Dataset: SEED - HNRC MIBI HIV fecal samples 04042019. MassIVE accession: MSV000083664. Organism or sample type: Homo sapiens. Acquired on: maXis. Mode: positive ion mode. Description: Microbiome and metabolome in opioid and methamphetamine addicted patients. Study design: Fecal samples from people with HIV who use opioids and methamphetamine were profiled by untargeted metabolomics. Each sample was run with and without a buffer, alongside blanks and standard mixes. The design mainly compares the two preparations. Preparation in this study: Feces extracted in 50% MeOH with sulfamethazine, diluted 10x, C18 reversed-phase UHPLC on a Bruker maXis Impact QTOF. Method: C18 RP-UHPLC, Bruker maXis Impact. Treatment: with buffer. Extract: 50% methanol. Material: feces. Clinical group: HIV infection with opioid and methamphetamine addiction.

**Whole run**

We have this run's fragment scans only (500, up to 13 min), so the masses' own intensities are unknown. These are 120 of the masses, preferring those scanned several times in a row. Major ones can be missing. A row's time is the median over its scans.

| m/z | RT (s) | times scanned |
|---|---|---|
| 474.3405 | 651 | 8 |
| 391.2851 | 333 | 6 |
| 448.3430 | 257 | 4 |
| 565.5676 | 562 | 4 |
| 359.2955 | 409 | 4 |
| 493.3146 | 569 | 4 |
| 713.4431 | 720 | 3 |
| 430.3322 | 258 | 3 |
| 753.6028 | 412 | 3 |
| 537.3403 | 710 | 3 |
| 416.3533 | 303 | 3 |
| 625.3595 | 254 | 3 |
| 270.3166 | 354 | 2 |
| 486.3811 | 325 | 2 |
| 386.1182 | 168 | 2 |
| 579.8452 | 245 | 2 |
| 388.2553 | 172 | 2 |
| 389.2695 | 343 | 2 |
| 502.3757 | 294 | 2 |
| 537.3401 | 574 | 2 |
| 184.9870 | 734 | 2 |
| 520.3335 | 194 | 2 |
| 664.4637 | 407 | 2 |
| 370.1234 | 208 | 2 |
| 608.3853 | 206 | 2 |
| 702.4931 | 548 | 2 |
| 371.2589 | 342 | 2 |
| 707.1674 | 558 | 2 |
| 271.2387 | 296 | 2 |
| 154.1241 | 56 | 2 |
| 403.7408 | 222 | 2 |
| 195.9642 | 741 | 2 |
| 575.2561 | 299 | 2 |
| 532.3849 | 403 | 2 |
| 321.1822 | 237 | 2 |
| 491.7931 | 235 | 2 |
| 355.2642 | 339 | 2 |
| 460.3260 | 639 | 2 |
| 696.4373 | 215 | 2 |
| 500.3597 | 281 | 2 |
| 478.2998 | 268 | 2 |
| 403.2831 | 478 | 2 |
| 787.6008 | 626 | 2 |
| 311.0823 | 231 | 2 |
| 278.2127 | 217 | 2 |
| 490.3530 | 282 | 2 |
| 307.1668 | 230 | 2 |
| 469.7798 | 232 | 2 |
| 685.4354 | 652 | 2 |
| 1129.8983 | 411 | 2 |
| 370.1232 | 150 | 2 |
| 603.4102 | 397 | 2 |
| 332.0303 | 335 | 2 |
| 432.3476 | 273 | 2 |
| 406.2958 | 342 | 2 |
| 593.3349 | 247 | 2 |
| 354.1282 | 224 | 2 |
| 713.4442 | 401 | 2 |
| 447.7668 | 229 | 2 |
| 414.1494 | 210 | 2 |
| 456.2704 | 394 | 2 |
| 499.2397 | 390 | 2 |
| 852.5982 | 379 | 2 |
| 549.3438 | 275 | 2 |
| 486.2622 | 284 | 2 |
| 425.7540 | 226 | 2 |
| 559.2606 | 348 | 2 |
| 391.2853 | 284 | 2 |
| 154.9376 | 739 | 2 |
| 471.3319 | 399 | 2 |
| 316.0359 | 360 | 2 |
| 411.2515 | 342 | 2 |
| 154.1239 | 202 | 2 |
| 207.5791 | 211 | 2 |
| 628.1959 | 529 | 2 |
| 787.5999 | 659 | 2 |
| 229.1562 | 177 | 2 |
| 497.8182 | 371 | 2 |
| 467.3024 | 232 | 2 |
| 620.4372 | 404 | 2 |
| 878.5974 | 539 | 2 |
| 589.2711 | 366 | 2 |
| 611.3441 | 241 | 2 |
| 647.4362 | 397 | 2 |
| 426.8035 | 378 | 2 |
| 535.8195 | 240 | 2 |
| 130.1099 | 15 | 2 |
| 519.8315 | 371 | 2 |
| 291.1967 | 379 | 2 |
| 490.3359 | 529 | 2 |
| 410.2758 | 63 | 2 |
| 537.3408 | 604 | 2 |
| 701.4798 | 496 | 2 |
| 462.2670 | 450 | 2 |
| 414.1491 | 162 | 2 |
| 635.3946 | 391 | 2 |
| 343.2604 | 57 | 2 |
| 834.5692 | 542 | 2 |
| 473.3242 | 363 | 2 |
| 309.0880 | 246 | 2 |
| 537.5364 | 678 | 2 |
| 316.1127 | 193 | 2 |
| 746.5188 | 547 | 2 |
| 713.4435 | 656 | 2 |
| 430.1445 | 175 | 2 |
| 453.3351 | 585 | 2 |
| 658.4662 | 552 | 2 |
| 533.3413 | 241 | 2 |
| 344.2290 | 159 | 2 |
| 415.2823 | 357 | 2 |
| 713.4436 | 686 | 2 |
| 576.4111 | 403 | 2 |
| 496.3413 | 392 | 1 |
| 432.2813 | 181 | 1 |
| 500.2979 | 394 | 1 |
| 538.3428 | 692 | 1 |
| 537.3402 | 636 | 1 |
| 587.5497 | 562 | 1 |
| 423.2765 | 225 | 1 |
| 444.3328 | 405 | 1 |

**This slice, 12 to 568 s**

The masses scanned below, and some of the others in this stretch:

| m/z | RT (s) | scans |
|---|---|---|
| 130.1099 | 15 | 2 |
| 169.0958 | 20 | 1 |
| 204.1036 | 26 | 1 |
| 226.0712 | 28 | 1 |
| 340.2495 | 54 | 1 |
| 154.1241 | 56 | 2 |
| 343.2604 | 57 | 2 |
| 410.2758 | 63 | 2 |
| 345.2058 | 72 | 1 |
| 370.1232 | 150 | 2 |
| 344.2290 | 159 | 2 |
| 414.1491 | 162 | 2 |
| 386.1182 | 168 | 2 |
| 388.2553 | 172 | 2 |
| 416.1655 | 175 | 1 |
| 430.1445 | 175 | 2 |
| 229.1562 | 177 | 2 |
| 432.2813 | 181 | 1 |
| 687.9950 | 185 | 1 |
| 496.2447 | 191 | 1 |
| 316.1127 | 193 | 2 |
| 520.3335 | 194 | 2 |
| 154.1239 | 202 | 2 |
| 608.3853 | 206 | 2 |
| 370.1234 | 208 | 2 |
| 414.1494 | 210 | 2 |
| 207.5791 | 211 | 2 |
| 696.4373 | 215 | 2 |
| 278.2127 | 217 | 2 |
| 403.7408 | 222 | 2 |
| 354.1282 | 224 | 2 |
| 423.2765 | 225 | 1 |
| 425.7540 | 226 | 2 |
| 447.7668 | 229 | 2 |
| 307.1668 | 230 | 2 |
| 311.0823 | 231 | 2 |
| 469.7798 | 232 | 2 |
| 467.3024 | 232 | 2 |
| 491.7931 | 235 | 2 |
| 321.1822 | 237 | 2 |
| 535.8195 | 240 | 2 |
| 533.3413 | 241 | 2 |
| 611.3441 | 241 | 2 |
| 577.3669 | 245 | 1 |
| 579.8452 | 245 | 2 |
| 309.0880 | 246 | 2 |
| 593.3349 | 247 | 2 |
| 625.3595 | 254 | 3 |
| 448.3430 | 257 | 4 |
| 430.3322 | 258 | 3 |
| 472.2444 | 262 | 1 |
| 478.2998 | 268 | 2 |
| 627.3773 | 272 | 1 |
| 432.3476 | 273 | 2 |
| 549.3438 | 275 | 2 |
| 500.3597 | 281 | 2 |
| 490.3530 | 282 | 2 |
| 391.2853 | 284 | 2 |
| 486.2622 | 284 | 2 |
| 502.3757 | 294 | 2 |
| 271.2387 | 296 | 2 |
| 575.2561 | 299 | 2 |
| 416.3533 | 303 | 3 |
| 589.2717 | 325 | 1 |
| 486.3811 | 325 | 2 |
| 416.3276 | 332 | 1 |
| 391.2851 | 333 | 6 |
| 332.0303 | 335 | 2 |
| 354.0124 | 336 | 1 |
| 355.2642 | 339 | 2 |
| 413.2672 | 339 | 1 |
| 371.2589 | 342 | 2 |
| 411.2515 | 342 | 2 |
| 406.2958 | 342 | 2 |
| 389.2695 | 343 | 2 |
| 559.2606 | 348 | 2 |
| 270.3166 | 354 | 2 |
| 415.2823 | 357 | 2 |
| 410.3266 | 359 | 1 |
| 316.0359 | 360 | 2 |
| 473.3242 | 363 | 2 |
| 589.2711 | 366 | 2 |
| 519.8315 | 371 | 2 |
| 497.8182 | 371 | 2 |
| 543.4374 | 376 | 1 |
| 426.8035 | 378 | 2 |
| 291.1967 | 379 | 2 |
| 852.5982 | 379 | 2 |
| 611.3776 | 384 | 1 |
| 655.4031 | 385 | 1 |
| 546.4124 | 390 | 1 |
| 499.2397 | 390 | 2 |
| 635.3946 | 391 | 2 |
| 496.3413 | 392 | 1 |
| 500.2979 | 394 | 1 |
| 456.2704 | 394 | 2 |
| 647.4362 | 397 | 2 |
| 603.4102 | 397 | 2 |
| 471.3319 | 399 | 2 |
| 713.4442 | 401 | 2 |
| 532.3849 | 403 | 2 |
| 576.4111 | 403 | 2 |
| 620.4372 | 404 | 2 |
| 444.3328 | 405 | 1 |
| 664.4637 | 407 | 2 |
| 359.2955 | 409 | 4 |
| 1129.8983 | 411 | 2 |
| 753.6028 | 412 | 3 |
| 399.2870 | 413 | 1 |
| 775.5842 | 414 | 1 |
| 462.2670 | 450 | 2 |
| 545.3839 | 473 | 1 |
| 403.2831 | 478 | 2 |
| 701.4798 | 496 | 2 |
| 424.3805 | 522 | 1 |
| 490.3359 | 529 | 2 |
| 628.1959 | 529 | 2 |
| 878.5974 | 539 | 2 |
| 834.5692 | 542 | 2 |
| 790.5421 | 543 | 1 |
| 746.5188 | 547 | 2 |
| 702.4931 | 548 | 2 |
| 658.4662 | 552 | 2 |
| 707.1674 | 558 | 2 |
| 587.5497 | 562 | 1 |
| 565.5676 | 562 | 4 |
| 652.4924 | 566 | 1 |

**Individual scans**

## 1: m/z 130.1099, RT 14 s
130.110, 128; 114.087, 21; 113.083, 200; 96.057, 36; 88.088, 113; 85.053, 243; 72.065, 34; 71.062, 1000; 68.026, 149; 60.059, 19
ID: Best ion formula, uncertain: C4H12N5+. A better scan would help confirm this. Much of the strong signal is not assigned to this ion.

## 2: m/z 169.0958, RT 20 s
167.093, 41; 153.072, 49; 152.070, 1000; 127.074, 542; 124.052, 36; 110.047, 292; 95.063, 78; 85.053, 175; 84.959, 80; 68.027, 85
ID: Best ion formula, uncertain: C6H14N2NaO2+. Another ion of the same compound would help confirm this. Estimated probability 0.50.
Peak assignments:
- 152.070 C6H11NNaO2+ (loss of NH3)
- 127.074 C5H12NaO2+ (loss of CH2N2)

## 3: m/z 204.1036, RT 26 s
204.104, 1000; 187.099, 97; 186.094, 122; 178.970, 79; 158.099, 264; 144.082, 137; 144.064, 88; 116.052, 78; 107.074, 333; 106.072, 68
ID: Best ion formula, uncertain: C12H14NO2+. Estimated probability 0.66.
Peak assignments:
- 204.104 precursor
- 187.099 C12H13NO+•
- 186.094 C12H12NO+ (loss of H2O)
- 158.099 C11H12N+ (loss of CH2O2)
- 144.082 C10H10N+ (loss of C2H4O2)
- 116.052 C8H6N+ (loss of C4H8O2)
- 107.074 C7H9N+•

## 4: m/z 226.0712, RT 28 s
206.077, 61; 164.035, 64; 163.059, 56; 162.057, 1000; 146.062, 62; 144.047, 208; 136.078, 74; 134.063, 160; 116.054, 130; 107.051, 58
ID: Best ion formula, uncertain: C10H12NO5+. Another ion of the same compound would help confirm this. Estimated probability 0.82.
Peak assignments:
- 164.035 C8H6NO3+ (loss of C2H6O2)
- 162.057 C9H8NO2+ (loss of CH2O2 + H2O)
- 146.062 C9H8NO+ (loss of CH4O4)

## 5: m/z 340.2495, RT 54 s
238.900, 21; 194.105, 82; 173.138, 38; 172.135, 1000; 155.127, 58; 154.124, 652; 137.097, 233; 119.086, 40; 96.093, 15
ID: C19H34NO4+; most likely C19H33NO4 as [M+H]+. No structure assigned. Estimated probability 0.93.
Peak assignments:
- 172.135 C9H18NO2+ (loss of C10H16O2)
- 154.124 C9H16NO+ (loss of C10H18O3)
- 137.097 C9H13O+

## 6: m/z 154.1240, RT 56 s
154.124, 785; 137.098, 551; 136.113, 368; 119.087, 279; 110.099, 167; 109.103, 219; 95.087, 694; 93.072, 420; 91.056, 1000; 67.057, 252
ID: [M+H-H2O]+ of C9H17NO2; best candidate, uncertain: gabapentin, NCC1(CC(=O)O)CCCCC1. Estimated probability 0.68.
Ranked candidates for C9H17NO2 [M+H-H2O]+:
- gabapentin, NCC1(CC(=O)O)CCCCC1: 68%
- none of these: 32%
Peak assignments:
- 154.124 precursor
- 137.098 C9H13O+ (loss of NH3)
- 136.113 C9H14N+ (loss of H2O)
- 119.087 C9H11+ (loss of H2O + NH3)
- 109.103 C8H13+ (loss of CH3NO)
- 95.087 C7H11+ (loss of C2H5NO)
- 93.072 C7H9+ (loss of C2H7NO)

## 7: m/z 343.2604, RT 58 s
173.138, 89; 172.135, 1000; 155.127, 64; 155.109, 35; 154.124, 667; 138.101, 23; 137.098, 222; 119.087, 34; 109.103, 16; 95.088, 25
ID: Comes out with scan 6, and the two masses fit one molecule, C9H17NO2, as [M+H-H2O]+ there and [2M+H]+ here. So this ion is probably C18H35N2O4+.
Peak assignments:
- 172.135 C9H18NO2+ (loss of C9H17NO2)
- 154.124 C9H16NO+ (loss of C9H19NO3)
- 137.098 C9H13O+

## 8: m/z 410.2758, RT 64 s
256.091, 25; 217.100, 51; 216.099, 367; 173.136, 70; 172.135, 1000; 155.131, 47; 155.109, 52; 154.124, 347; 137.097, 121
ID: Unknown.

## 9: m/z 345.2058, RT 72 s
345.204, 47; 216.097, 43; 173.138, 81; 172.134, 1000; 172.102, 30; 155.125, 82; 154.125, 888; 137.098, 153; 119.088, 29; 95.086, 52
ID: By mass alone: 154.125 C9H16NO+, 137.098 C9H13O+, 95.086 C7H11+.

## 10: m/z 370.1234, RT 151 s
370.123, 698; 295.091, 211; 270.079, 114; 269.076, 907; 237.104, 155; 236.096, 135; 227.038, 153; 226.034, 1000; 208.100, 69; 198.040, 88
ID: C19H20N3O3S+; most likely C19H19N3O3S as [M+H]+. No structure assigned. Estimated probability 0.97. Class: Benzothiazepines.
Ranked candidates for C19H19N3O3S [M+H]+:
- O=C(O)CN1CCN(C2=Nc3ccc(O)cc3Sc3ccccc32)CC1 (in silico): 20%
- none of these: 80%
Peak assignments:
- 370.123 precursor
- 295.091 C17H15N2OS+ (loss of C2H5NO2)
- 269.076 C15H13N2OS+ (loss of C4H7NO2)
- 237.104 C15H13N2O+ (loss of C4H7NO2S)
- 236.096 C15H12N2O+•
- 226.034 C13H8NOS+ (loss of C6H12N2O2)
- 208.100 C11H14NO3+ (loss of C8H6N2S)
- 198.040 C12H8NS+ (loss of C7H12N2O3)

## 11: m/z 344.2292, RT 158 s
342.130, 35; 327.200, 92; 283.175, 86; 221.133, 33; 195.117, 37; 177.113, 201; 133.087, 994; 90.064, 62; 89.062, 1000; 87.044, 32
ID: The ion is C14H34NO8+. Another ion of the same compound would help confirm this. Estimated probability 0.93.
Peak assignments:
- 177.113 C8H17O4+
- 133.087 C6H13O3+

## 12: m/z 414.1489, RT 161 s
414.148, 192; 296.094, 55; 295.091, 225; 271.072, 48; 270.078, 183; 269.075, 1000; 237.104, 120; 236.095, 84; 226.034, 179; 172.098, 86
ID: C21H24N3O4S+; most likely C21H23N3O4S as [M+H]+. No structure assigned. Estimated probability 0.98. Class: Benzothiazepines.
Ranked candidates for C21H23N3O4S [M+H]+:
- O=C(O)COCCN1CCN(C2=Nc3ccc(O)cc3Sc3ccccc32)CC1 (in silico): 17%
- none of these: 83%
Peak assignments:
- 414.148 precursor
- 295.091 C17H15N2OS+ (loss of C4H9NO3)
- 271.072 C14H11N2O4+ (loss of C7H13NS)
- 269.075 C15H13N2OS+ (loss of C6H11NO3)
- 237.104 C15H13N2O+ (loss of C6H11NO3S)
- 236.095 C12H14NO4+ (loss of C9H10N2S)
- 226.034 C13H8NOS+ (loss of C8H16N2O3)
- 172.098 C8H14NO3+

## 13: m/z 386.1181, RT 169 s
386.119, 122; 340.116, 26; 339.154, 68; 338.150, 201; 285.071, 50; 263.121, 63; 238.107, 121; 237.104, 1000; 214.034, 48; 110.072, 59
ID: Level 4: C19H19N3O4S | [M+H]+.
Peak assignments:
- 386.119 precursor
- 338.150 C19H20N3O3+ (loss of OS)
- 285.071 C15H13N2O2S+ (loss of C4H7NO2)
- 263.121 C17H15N2O+ (loss of C2H5NO3S)
- 237.104 C15H13N2O+ (loss of C4H7NO3S)
- 214.034 C12H8NOS+ (loss of C7H12N2O3)
- 110.072 C5H8N3+

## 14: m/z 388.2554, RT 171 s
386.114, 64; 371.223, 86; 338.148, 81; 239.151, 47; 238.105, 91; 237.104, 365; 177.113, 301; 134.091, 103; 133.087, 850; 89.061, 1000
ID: [M+NH4]+ of C16H34O9, probably Octaethylene glycol, OCCOCCOCCOCCOCCOCCOCCOCCO. Estimated probability 0.83. Class: Organooxygen compounds.
Ranked candidates for C16H34O9 [M+NH4]+:
- Octaethylene glycol, OCCOCCOCCOCCOCCOCCOCCOCCO: 83%
- none of these: 17%
Peak assignments:
- 239.151 C10H23O6+ (*OCCOCCOCCOCCOCCO)
- 177.113 C8H17O4+ (*CCOCCOCCOCCO)
- 133.087 C6H13O3+ (*CCOCCOCCO)
- 89.061 C4H9O2+ (*CCOCCO)

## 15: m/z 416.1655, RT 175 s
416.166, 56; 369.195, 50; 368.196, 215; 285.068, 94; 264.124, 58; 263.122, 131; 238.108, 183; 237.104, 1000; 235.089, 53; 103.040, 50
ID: [M+H]+ of C21H25N3O4S; best candidate, uncertain: O=S1c2cc(O)ccc2N=C(N2CCN(CCOCCO)CC2)c2ccccc21. Estimated probability 0.53. Class: Benzothiazepines.
Ranked candidates for C21H25N3O4S [M+H]+:
- O=S1c2cc(O)ccc2N=C(N2CCN(CCOCCO)CC2)c2ccccc21: 53%
- O=S1c2ccccc2N=C(N2CCN(CCOCCO)CC2)c2cc(O)ccc21 (in silico): 3%
- none of these: 44%
Peak assignments:
- 416.166 precursor
- 263.122 C14H19N2OS+ (loss of C7H7NO3)
- 237.104 C15H13N2O+ (loss of C6H13NO3S)
- 235.089 C15H11N2O+ (loss of C6H15NO3S)
- 103.040 C4H7O3+

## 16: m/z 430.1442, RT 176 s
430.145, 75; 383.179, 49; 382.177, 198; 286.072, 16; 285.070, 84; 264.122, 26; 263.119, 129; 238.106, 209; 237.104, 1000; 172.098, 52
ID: C21H24N3O5S+; most likely C21H23N3O5S as [M+H]+. No structure assigned. Estimated probability 0.97. Class: Benzothiazepines.
Ranked candidates for C21H23N3O5S [M+H]+:
- O=C(O)COCCN1CCN(C2=Nc3ccc(O)cc3S(=O)c3ccccc32)CC1 (in silico): 20%
- none of these: 80%
Peak assignments:
- 430.145 precursor
- 382.177 C21H24N3O4+ (loss of OS)
- 263.119 C17H15N2O+ (loss of C4H9NO4S)
- 237.104 C15H13N2O+ (loss of C6H11NO4S)
- 172.098 C8H14NO3+

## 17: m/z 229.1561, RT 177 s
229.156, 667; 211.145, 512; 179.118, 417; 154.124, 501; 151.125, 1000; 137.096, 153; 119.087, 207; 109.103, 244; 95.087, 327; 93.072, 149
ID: C11H21N2O3+; most likely C11H20N2O3 as [M+H]+. No structure assigned. Estimated probability 0.96.
Peak assignments:
- 229.156 precursor
- 211.145 C11H19N2O2+ (loss of H2O)
- 179.118 C10H15N2O+
- 154.124 C9H16NO+ (loss of C2H5NO2)
- 151.125 C9H15N2+ (loss of C2H6O3)
- 137.096 C9H13O+ (loss of C2H8N2O2)
- 119.087 C9H11+
- 95.087 C7H11+ (loss of C4H10N2O3)
- 93.072 C7H9+ (loss of C4H12N2O3)

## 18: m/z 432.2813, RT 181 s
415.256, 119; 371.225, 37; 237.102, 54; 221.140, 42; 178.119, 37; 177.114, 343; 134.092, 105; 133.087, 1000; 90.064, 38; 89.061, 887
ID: [M+NH4]+ of C18H38O10, probably Nonaethylene glycol, OCCOCCOCCOCCOCCOCCOCCOCCOCCO. Estimated probability 0.87. Class: Organooxygen compounds.
Ranked candidates for C18H38O10 [M+NH4]+:
- Nonaethylene glycol, OCCOCCOCCOCCOCCOCCOCCOCCOCCO: 87%
- none of these: 13%
Peak assignments:
- 415.256 C18H39O10+ (loss of NH3)
- 221.140 C10H21O5+ (*CCOCCOCCOCCOCCO)
- 177.114 C8H17O4+ (*CCOCCOCCOCCO)
- 133.087 C6H13O3+ (*CCOCCOCCO)
- 89.061 C4H9O2+ (*CCOCCO)

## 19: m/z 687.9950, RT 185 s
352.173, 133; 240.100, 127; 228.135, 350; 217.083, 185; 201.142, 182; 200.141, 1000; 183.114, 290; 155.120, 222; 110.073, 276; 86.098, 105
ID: By mass alone: 86.098 C5H12N+.

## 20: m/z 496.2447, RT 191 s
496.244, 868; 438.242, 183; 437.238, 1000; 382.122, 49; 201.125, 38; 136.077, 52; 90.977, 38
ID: Best ion formula, uncertain: C27H34N3O6+. A better scan would help confirm this.

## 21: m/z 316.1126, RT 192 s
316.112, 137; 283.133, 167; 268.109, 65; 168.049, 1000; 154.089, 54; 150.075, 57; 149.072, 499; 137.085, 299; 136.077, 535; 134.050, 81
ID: Neutral formula C16H17N3O2S ([M+H]+); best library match Omeprazole 4-desmethylthioether, SMILES COc1ccc2[nH]c(SCc3[nH]cc(C)c(=O)c3C)nc2c1. (Organoheterocyclic compounds > Benzimidazoles).
Peak assignments:
- 316.112 precursor
- 283.133 C16H17N3O2+•
- 268.109 C15H14N3O2+ (loss of CH4S)
- 168.049 C8H10NOS+ (*SCc1[nH]cc(C)c(=O)c1C)
- 149.072 C8H9N2O+ (*c1nc2cc(OC)ccc2[nH]1)
- 137.085 C8H11NO+•
- 136.077 C8H10NO+ (*Cc1[nH]cc(C)c(=O)c1C)

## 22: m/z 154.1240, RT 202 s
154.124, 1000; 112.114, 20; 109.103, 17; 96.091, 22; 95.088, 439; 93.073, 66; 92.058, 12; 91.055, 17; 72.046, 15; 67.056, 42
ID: Best ion formula, uncertain: C9H16NO+. May be an in-source fragment.

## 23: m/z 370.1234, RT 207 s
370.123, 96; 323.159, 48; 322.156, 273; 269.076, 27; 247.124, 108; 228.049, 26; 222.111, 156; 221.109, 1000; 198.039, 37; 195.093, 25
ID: C19H20N3O3S+; most likely C19H19N3O3S as [M+H]+. No structure assigned. Estimated probability 0.97. Class: Benzothiazepines.
Ranked candidates for C19H19N3O3S [M+H]+:
- O=C(O)CN1CCN(C2=Nc3ccccc3S(=O)c3ccccc32)CC1 (in silico): 22%
- none of these: 78%
Peak assignments:
- 370.123 precursor
- 322.156 C19H20N3O2+ (loss of OS)
- 247.124 C17H15N2+ (loss of C2H5NO3S)
- 221.109 C15H13N2+ (loss of C4H7NO3S)

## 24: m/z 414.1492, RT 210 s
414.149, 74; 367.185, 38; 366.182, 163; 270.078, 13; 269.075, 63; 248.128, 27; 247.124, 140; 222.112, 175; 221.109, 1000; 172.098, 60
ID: C21H24N3O4S+; most likely C21H23N3O4S as [M+H]+. No structure assigned. Estimated probability 0.96. Class: Benzothiazepines.
Ranked candidates for C21H23N3O4S [M+H]+:
- O=C(O)COCCN1CCN(C2=Nc3ccccc3S(=O)c3ccccc32)CC1 (in silico): 20%
- none of these: 80%
Peak assignments:
- 414.149 precursor
- 366.182 C21H24N3O3+ (loss of OS)
- 269.075 C15H13N2OS+ (loss of C6H11NO3)
- 247.124 C17H15N2+ (loss of C4H9NO4S)
- 221.109 C15H13N2+ (loss of C6H11NO4S)
- 172.098 C8H14NO3+

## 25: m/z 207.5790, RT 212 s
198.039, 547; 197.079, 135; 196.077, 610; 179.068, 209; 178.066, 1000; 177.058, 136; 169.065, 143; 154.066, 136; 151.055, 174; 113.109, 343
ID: Unassigned.

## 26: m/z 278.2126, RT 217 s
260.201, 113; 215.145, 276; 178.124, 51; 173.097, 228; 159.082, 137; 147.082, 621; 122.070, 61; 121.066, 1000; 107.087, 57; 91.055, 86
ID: Neutral formula C17H27NO2 ([M+H]+); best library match Venlafaxine, SMILES C(C(c1ccc(OC)cc1)C1(O)CCCCC1)N(C)C. (Benzenoids > Phenol ethers).
Peak assignments:
- 260.201 C17H26NO+ (loss of H2O)
- 215.145 C15H19O+
- 178.124 C11H16NO+ (*C(CN(C)C)c1ccc(OC)cc1)
- 147.082 C10H11O+ (loss of C7H17NO)
- 121.066 C8H9O+ (loss of C9H19NO)

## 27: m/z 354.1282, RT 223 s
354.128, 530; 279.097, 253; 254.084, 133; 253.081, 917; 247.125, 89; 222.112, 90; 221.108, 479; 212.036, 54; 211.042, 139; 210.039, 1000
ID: C19H20N3O2S+; most likely C19H19N3O2S as [M+H]+. No structure assigned. Estimated probability 1.00. Class: Benzothiazepines.
Ranked candidates for C19H19N3O2S [M+H]+:
- O=C(O)CN1CCN(C2=Nc3ccccc3Sc3ccccc32)CC1 (in silico): 21%
- none of these: 79%
Peak assignments:
- 354.128 precursor
- 279.097 C17H15N2S+ (loss of C2H5NO2)
- 253.081 C15H13N2S+ (loss of C4H7NO2)
- 247.125 C17H15N2+ (loss of C2H5NO2S)
- 221.108 C15H13N2+ (loss of C4H7NO2S)
- 210.039 C13H8NS+ (loss of C6H12N2O2)

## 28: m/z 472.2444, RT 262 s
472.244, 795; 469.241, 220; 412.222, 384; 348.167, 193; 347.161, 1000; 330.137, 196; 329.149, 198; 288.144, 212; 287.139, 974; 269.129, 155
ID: C25H34N3O6+; most likely C25H33N3O6 as [M+H]+. No structure assigned. Estimated probability 0.90. Class: Tetrapyrroles and derivatives.
Peak assignments:
- 472.244 precursor
- 347.161 C18H23N2O5+ (loss of C7H11NO)
- 330.137 C18H20NO5+ (loss of C7H14N2O)
- 269.129 C16H17N2O2+

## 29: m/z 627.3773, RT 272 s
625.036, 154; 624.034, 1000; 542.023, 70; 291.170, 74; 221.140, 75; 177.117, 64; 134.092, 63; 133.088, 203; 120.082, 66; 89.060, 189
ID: By mass alone: 120.082 C8H10N+, 89.060 C4H9O2+.

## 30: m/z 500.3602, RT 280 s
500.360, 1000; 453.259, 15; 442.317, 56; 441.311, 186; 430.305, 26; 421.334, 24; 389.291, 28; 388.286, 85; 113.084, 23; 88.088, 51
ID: Formula candidates: C27H50NO7+, score 0.53.

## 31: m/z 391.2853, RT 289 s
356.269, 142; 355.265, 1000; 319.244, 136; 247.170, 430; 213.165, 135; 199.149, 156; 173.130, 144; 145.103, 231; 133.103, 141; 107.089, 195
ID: C24H39O4+; most likely C24H38O4 as [M+H]+. No structure assigned. Estimated probability 0.71. Class: Steroids and steroid derivatives.
Ranked candidates:
- 1,3,12-Trihydroxycholan-24-oic acid, CC(CCC(=O)O)C1CCC2C3CCC4CC(O)CC(O)C4(C)C3CC(O)C12C as [M+H-H2O]+: 9%
- 12alpha-hydroxy-3-oxo-5beta-cholan-24-oate, CC(CCC(=O)O)C1CCC2C3CCC4CC(=O)CCC4(C)C3CC(O)C12C as [M+H]+: 3%
- none of these: 88%
Peak assignments:
- 355.265 C24H35O2+ (loss of 2 H2O)
- 319.244 C24H31+
- 247.170 C16H23O2+ (loss of C8H16O2)
- 213.165 C16H21+ (loss of C8H18O4)
- 199.149 C15H19+ (loss of C9H20O4)
- 145.103 C11H13+
- 133.103 C10H13+

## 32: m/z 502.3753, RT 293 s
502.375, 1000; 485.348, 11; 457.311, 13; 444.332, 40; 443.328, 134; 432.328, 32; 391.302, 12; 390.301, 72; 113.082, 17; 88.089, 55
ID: By mass alone: 113.082 C4H9N4+. Formula candidates: C28H48N5O3+, score 0.12.

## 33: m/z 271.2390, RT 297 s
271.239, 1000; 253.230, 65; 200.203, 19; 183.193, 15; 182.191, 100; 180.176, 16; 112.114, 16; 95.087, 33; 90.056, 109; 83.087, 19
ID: Best ion formula, uncertain: C15H31N2O2+. Estimated probability 0.69.
Peak assignments:
- 271.239 precursor
- 253.230 C15H29N2O+ (loss of H2O)
- 200.203 C12H26NO+ (loss of C3H5NO)
- 182.191 C12H24N+ (loss of C3H7NO2)
- 180.176 C12H22N+ (loss of C3H9NO2)
- 112.114 C7H14N+ (loss of C8H17NO2)
- 95.087 C7H11+ (loss of C8H20N2O2)
- 90.056 C3H8NO2+ (loss of C12H23N)
- 83.087 C6H11+ (loss of C9H20N2O2)

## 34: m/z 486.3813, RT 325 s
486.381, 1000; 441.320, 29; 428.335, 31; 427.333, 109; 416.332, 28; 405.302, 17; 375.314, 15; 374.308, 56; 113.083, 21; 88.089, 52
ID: Formula candidates: C27H52NO6+, score 0.59. Assuming C27H52NO6+: fragment formulas: 405.302 C25H41O4+, 374.308 C24H40NO2+.

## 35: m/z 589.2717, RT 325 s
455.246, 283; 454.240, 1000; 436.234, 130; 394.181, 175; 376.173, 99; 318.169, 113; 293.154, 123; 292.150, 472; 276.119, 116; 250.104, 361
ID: C34H38FN2O6+; most likely C34H37FN2O6 as [M+H]+. No structure assigned. Estimated probability 0.98. Class: Pyrroles.
Ranked candidates for C34H37FN2O6 [M+H]+:
- COC(=O)CC(O)CC(O)CCn1c(-c2ccc(F)cc2)c(-c2ccccc2)c(C(=O)Nc2ccc(O)cc2)c1C(C)C (in silico): 6%
- COC(=O)CC(O)CC(O)CCn1c(-c2ccc(F)cc2)c(-c2ccccc2)c(C(=O)Nc2ccccc2O)c1C(C)C (in silico): 6%
- none of these: 88%
Peak assignments:
- 318.169 C22H21FN+
- 250.104 C17H13FN+

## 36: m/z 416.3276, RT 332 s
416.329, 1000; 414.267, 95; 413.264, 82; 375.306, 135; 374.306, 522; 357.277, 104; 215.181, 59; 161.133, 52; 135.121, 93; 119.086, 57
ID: By mass alone: 119.086 C9H11+.

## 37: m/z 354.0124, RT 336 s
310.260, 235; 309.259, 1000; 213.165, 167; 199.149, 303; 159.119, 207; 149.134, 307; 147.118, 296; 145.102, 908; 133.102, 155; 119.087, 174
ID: By mass alone: 149.134 C11H17+, 147.118 C11H15+, 145.102 C11H13+, 133.102 C10H13+, 119.087 C9H11+.

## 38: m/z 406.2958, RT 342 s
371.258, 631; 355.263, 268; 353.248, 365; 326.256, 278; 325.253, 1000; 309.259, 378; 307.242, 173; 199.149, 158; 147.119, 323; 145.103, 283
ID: C24H40NO4+; most likely C24H36O4 as [M+NH4]+. No structure assigned. Estimated probability 0.95. Class: Steroids and steroid derivatives.
Ranked candidates for C24H36O4 [M+NH4]+:
- 3,12-Diketocholanic acid, CC(CCC(=O)O)C1CCC2C3CCC4CC(=O)CCC4(C)C3CC(=O)C12C: 45%
- 3,7-Diketocholanic acid, CC(CCC(=O)O)C1CCC2C3C(=O)CC4CC(=O)CCC4(C)C3CCC12C: 7%
- none of these: 48%
Peak assignments:
- 353.248 C24H33O2+ (loss of 2 H2O + NH3)
- 325.253 C23H33O+
- 309.259 C23H33+
- 199.149 C15H19+
- 147.119 C11H15+
- 145.103 C11H13+

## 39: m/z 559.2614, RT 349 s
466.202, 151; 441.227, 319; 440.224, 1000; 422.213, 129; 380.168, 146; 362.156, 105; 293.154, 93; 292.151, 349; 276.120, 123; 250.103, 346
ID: C33H36FN2O5+; most likely C33H35FN2O5 as [M+H]+. No structure assigned. Estimated probability 0.99. Class: Pyrroles.
Peak assignments:
- 466.202 C30H28NO4+ (loss of C3H8FNO)
- 292.151 C20H19FN+
- 276.120 C19H15FN+
- 250.103 C17H13FN+

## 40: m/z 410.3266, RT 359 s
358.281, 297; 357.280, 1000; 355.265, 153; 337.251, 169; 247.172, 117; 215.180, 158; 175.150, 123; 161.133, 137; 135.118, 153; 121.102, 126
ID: The ion is C24H44NO4+. Estimated probability 0.99. Class: Steroids and steroid derivatives.
Ranked candidates for C24H40O4 [M+NH4]+:
- Deoxycholic acid, CC(CCC(=O)O)C1CCC2C3CCC4CC(O)CCC4(C)C3CC(O)C12C: 7%
- Hyodeoxycholic acid, CC(CCC(=O)O)C1CCC2C3CC(O)C4CC(O)CCC4(C)C3CCC12C: 5%
- none of these: 88%
Peak assignments:
- 357.280 C24H37O2+ (loss of 2 H2O + NH3)
- 215.180 C16H23+
- 175.150 C13H19+
- 161.133 C12H17+
- 135.118 C10H15+
- 121.102 C9H13+

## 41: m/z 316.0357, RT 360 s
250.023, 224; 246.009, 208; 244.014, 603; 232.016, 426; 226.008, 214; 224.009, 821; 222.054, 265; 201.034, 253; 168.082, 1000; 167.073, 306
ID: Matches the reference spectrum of Efavirenz. Formula C14H9ClF3NO2, ion [M+H]+, structure O=C1Nc2ccc(Cl)cc2C(C#CC2CC2)(C(F)(F)F)O1. Belongs to Organoheterocyclic compounds > Benzoxazines.
Peak assignments:
- 250.023 C13H7ClF2N+ (loss of CH3FO2)
- 244.014 C11H6ClF3N+ (loss of C3H4O2)
- 232.016 C10H6ClF3N+ (loss of C4H4O2)
- 226.008 C10H6ClFNO2+ (loss of C4H4F2)
- 222.054 C12H7F3N+ (loss of C2H3ClO2)
- 168.082 C12H10N+ (loss of C2ClF3O2)
- 167.073 C12H9N+•

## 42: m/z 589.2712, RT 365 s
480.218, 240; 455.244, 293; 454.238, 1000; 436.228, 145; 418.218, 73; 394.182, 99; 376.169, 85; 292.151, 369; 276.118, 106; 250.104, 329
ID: C34H38FN2O6+; most likely C34H37FN2O6 as [M+H]+. No structure assigned. Estimated probability 0.97. Class: Pyrroles.
Ranked candidates for C34H37FN2O6 [M+H]+:
- COC(=O)CC(O)CC(O)CCn1c(-c2ccc(F)cc2)c(-c2ccccc2)c(C(=O)Nc2ccc(O)cc2)c1C(C)C (in silico): 6%
- COC(=O)CC(O)CC(O)CCn1c(-c2ccc(F)cc2)c(-c2ccccc2)c(C(=O)Nc2ccccc2O)c1C(C)C (in silico): 6%
- none of these: 88%
Peak assignments:
- 480.218 C31H30NO4+ (loss of C3H8FNO2)
- 292.151 C20H19FN+
- 250.104 C17H13FN+

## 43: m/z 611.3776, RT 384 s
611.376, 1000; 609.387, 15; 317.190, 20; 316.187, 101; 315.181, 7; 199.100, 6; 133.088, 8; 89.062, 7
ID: C31H56NaO10+; most likely C31H56O10 as [M+Na]+. No structure assigned. Another ion of the same compound would help confirm this. Estimated probability 0.83.
Peak assignments:
- 611.376 precursor
- 133.088 C6H13O3+
- 89.062 C4H9O2+

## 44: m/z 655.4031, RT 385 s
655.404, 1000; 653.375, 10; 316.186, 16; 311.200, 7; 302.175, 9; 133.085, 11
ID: Best ion formula, uncertain: C33H60NaO11+. Another ion of the same compound would help confirm this. Estimated probability 0.66.
Peak assignments:
- 655.404 precursor
- 316.186 C23H24O+•

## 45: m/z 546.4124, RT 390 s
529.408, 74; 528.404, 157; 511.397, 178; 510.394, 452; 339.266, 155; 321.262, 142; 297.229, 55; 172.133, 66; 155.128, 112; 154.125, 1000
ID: Losses from the precursor: H2O to 528.404, 2 H2O to 510.394. By mass alone: 154.125 C9H16NO+.

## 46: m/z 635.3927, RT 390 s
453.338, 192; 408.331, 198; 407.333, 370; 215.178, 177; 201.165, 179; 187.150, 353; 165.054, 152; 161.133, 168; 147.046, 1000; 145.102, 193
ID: C39H55O7+; most likely C39H54O7 as [M+H]+. No structure assigned. Estimated probability 0.94.
Ranked candidates for C39H54O7 [M+H]+:
- 3-O-Coumaroylarjunolic acid, CC1(C)CCC2(C(=O)O)CCC3(C)C(=CCC4C5(C)CC(O)C(OC(=O)C=Cc6ccc(O)cc6)C(C)(CO)C5CCC43C)C2C1: 7%
- 3-O-trans-p-coumaroyltormentic acid, CC1CCC2(C(=O)O)CCC3(C)C(=CCC4C5(C)CC(O)C(OC(=O)C=Cc6ccc(O)cc6)C(C)(C)C5CCC43C)C2C1(C)O: 5%
- 3-O-Coumaroylasiatic acid, CC1CCC2(C(=O)O)CCC3(C)C(=CCC4C5(C)CC(O)C(OC(=O)C=Cc6ccc(O)cc6)C(C)(CO)C5CCC43C)C2C1C: 4%
- CC1(C)CCC2(C(=O)O)CCC3(C)C(=CCC4C5(C)CC(O)C(O)C(C)(COC(=O)C=Cc6ccc(O)cc6)C5CCC43C)C2C1: 4%
- none of these: 80%
Peak assignments:
- 453.338 C30H45O3+ (loss of C9H10O4)
- 407.333 C29H43O+
- 201.165 C15H21+
- 187.150 C14H19+
- 161.133 C12H17+
- 147.046 C9H7O2+
- 145.102 C11H13+

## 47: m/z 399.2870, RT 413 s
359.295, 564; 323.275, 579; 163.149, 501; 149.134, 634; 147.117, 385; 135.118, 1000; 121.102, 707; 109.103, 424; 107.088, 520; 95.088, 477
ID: Lithocholic acid, C24H40O3, [M+Na]+, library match (level 2). SMILES CC(CCC(=O)O)C1CCC2C3CCC4CC(O)CCC4(C)C3CCC12C. Compound class: Lipids and lipid-like molecules / Steroids and steroid derivatives.
Peak assignments:
- 163.149 C12H19+
- 149.134 C11H17+
- 147.117 C11H15+
- 135.118 C10H15+
- 121.102 C9H13+
- 109.103 C8H13+

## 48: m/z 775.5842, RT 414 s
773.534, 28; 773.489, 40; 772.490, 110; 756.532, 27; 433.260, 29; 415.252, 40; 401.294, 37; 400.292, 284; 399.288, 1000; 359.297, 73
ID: Comes out with scan 47, and the two masses fit one molecule, C24H40O3, as [M+Na]+ there and [2M+Na]+ here. That would make the ion C48H80NaO6+.
Peak assignments:
- 415.252 C25H35O5+
- 399.288 C24H40NaO3+

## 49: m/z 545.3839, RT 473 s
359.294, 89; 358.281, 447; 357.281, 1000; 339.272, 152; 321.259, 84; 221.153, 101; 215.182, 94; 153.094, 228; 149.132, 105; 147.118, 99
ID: By mass alone: 147.118 C11H15+.

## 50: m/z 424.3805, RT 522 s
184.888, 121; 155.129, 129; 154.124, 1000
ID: Best ion formula, uncertain: C26H50NO3+. Estimated probability 0.84. Class: Carboxylic acids and derivatives.
Ranked candidates for C26H49NO3 [M+H]+:
- CCCCCCCCCCCCCCCCOC(=O)C(CC(C)C)NC(=O)C1CC1: 36%
- CCCCCCCCCCCCCCCCOC(=O)C1CCCN1C(=O)C(C)(C)C: 4%
- none of these: 60%
Peak assignments:
- 154.124 C9H16NO+

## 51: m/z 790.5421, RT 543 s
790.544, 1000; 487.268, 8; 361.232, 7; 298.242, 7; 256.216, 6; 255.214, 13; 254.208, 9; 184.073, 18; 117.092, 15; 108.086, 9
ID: Best ion formula, uncertain: C45H77NO8P+. Estimated probability 0.73.
Peak assignments:
- 790.544 precursor
- 487.268 C28H40O5P+
- 298.242 C17H32NO3+
- 255.214 C19H27+
- 117.092 C6H13O2+

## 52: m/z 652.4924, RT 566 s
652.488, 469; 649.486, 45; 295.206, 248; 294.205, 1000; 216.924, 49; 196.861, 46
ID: Formula candidates: C34H71NO8P+, score 0.12.

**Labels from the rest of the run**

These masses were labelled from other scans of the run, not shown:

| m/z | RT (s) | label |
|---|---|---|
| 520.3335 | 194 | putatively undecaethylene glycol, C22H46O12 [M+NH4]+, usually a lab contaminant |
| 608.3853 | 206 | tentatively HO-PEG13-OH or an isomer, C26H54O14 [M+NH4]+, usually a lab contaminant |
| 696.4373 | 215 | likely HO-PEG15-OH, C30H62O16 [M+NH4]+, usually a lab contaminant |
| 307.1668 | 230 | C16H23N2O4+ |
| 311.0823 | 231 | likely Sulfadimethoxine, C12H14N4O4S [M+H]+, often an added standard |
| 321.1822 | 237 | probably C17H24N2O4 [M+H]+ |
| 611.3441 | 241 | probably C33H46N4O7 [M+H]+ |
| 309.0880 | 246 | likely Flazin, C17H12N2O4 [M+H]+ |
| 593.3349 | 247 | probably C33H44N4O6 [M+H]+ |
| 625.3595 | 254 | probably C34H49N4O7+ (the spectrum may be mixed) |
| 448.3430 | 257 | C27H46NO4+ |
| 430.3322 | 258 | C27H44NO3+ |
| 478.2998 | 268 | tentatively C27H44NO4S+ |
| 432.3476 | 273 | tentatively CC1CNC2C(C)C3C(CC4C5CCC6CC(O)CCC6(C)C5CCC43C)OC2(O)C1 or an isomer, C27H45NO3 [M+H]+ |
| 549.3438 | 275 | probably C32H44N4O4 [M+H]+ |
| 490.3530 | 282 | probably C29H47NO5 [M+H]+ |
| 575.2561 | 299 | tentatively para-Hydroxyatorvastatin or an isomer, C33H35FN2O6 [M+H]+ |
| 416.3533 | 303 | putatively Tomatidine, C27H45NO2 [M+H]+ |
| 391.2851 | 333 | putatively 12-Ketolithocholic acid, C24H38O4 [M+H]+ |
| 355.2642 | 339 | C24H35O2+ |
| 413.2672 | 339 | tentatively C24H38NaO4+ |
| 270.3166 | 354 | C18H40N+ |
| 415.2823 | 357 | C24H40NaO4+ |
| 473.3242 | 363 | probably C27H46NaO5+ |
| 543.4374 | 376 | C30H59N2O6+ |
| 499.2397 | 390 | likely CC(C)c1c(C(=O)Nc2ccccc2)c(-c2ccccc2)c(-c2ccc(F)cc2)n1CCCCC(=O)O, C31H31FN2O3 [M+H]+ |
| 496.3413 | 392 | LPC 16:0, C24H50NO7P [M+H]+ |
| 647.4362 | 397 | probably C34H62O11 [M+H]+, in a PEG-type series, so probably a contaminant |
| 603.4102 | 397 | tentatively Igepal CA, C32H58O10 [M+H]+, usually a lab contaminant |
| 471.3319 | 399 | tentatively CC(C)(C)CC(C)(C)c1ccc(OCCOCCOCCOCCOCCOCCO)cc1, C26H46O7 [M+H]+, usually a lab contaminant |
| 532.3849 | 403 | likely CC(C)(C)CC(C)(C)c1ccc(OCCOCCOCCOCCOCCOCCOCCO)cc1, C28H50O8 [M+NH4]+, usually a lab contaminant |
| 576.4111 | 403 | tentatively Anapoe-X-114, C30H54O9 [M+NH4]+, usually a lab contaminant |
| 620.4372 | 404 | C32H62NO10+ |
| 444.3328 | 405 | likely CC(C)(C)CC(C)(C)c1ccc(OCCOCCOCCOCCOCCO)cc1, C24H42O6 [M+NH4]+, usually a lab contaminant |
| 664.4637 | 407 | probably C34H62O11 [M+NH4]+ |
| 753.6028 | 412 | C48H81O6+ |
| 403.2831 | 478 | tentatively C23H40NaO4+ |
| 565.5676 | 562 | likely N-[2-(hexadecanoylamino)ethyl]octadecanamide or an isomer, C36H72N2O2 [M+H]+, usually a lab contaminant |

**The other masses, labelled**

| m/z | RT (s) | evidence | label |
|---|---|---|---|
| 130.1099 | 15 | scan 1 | tentatively C4H12N5+ (the spectrum may be mixed) |
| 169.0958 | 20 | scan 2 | tentatively C6H14N2NaO2+ |
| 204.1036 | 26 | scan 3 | tentatively C12H14NO2+ |
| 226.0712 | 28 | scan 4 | tentatively C10H12NO5+ |
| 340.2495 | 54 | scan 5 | probably C19H33NO4 [M+H]+ |
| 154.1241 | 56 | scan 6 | tentatively gabapentin, C9H17NO2 [M+H-H2O]+ |
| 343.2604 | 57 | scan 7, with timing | probably [2M+H]+ of the molecule that gives 154.1241 (tentatively gabapentin) |
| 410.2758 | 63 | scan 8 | unknown |
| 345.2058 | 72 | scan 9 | unknown |
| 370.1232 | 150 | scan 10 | probably C19H19N3O3S [M+H]+ |
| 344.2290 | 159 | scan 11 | probably C14H34NO8+ |
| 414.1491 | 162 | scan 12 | probably C21H23N3O4S [M+H]+ |
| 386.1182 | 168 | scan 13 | probably C19H19N3O4S [M+H]+ |
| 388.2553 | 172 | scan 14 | likely Octaethylene glycol, C16H34O9 [M+NH4]+, usually a lab contaminant |
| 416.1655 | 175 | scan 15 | tentatively O=S1c2cc(O)ccc2N=C(N2CCN(CCOCCO)CC2)c2ccccc21, C21H25N3O4S [M+H]+ |
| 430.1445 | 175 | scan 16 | probably C21H23N3O5S [M+H]+ |
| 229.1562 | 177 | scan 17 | probably C11H20N2O3 [M+H]+ |
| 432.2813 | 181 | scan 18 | likely Nonaethylene glycol, C18H38O10 [M+NH4]+, usually a lab contaminant |
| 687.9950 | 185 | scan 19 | unknown |
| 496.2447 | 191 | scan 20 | tentatively C27H34N3O6+ |
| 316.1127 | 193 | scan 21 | putatively Omeprazole 4-desmethylthioether, C16H17N3O2S [M+H]+ |
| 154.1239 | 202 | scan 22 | tentatively C9H16NO+ |
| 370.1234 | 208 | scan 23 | probably C19H19N3O3S [M+H]+ |
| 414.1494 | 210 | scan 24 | probably C21H23N3O4S [M+H]+ |
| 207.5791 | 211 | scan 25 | unknown |
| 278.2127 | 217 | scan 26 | putatively Venlafaxine, C17H27NO2 [M+H]+ |
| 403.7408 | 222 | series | probably a PEG-type polymer or detergent, one of a series 44.026 Da apart in neutral mass |
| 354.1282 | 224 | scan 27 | probably C19H19N3O2S [M+H]+ |
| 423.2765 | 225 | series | probably a PEG-type polymer or detergent, one of a series 44.026 Da apart in neutral mass |
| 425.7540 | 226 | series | probably a PEG-type polymer or detergent, one of a series 44.026 Da apart in neutral mass |
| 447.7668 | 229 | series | probably a PEG-type polymer or detergent, one of a series 44.026 Da apart in neutral mass |
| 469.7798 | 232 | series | probably a PEG-type polymer or detergent, one of a series 44.026 Da apart in neutral mass |
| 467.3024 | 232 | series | probably a PEG-type polymer or detergent, one of a series 44.026 Da apart in neutral mass |
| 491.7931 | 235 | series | probably a PEG-type polymer or detergent, one of a series 44.026 Da apart in neutral mass |
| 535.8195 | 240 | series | probably a PEG-type polymer or detergent, one of a series 44.026 Da apart in neutral mass |
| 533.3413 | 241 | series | probably a PEG-type polymer or detergent, one of a series 44.026 Da apart in neutral mass |
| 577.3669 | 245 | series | probably a PEG-type polymer or detergent, one of a series 44.026 Da apart in neutral mass |
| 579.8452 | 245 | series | probably a PEG-type polymer or detergent, one of a series 44.026 Da apart in neutral mass |
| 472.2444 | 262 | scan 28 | probably C25H33N3O6 [M+H]+ |
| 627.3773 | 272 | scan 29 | unknown |
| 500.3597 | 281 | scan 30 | unknown |
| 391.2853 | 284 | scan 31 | probably C24H38O4 [M+H]+ |
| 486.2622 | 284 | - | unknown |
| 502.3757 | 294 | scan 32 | unknown |
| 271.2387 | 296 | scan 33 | tentatively C15H31N2O2+ |
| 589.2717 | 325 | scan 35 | probably C34H37FN2O6 [M+H]+ |
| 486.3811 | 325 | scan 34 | unknown |
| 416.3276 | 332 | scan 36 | unknown |
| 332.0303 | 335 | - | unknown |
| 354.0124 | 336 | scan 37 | unknown |
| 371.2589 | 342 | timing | probably [M+H-H2O]+ of the molecule that gives 406.2958 (C24H36O4) |
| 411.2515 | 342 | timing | probably [M+Na]+ of the molecule that gives 406.2958 (C24H36O4) |
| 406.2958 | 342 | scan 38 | probably C24H36O4 [M+NH4]+ |
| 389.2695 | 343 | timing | probably [M+H]+ of the molecule that gives 406.2958 (C24H36O4) |
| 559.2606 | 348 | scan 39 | probably C33H35FN2O5 [M+H]+ |
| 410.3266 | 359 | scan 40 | C24H44NO4+ |
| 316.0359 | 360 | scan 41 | putatively Efavirenz, C14H9ClF3NO2 [M+H]+ |
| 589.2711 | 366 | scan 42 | probably C34H37FN2O6 [M+H]+ |
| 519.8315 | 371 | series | probably a PEG-type polymer or detergent, one of a series 44.026 Da apart in neutral mass |
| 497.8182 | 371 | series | probably a PEG-type polymer or detergent, one of a series 44.026 Da apart in neutral mass |
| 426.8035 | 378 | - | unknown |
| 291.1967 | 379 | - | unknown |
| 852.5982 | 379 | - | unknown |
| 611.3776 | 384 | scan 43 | probably C31H56O10 [M+Na]+ |
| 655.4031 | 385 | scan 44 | tentatively C33H60NaO11+ |
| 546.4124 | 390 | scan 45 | unknown |
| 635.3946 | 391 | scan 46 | probably C39H54O7 [M+H]+ |
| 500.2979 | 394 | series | probably a PEG-type polymer or detergent, one of a series 44.026 Da apart in neutral mass |
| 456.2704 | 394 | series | probably a PEG-type polymer or detergent, one of a series 44.026 Da apart in neutral mass |
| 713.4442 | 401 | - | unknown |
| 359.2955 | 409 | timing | probably [M+H-H2O]+ of the molecule that gives 399.2870 (putatively Lithocholic acid) |
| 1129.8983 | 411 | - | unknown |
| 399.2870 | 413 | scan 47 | putatively Lithocholic acid, C24H40O3 [M+Na]+ |
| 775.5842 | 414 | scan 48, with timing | probably [2M+Na]+ of the molecule that gives 399.2870 (putatively Lithocholic acid) |
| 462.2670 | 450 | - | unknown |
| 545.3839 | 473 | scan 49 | unknown |
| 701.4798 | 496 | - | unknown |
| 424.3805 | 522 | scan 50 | tentatively C26H50NO3+ |
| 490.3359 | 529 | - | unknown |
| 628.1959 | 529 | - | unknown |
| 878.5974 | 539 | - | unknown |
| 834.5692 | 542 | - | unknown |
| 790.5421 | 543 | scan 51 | tentatively C45H77NO8P+ |
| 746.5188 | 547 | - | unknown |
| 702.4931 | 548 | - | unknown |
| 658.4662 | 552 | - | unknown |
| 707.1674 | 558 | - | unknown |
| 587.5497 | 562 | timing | probably [M+Na]+ of the molecule that gives 565.5676 (likely N-[2-(hexadecanoylamino)ethyl]octadecanamide or an isomer), usually a lab contaminant |
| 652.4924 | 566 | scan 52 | unknown |

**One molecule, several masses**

- At 56 s, 2 masses probably come from one molecule, tentatively gabapentin (C9H17NO2): 154.1241 [M+H-H2O]+ and 343.2604 [2M+H]+.
- At 342 s, 4 masses probably come from one molecule, C24H36O4: 406.2958 [M+NH4]+, 389.2695 [M+H]+, 411.2515 [M+Na]+ and 371.2589 [M+H-H2O]+.
- At 413 s, 3 masses probably come from one molecule, putatively Lithocholic acid (C24H40O3): 399.2870 [M+Na]+, 359.2955 [M+H-H2O]+ and 775.5842 [2M+Na]+.
- At 562 s, 2 masses probably come from one molecule, likely N-[2-(hexadecanoylamino)ethyl]octadecanamide or an isomer (C36H72N2O2), usually a lab contaminant: 565.5676 [M+H]+ and 587.5497 [M+Na]+.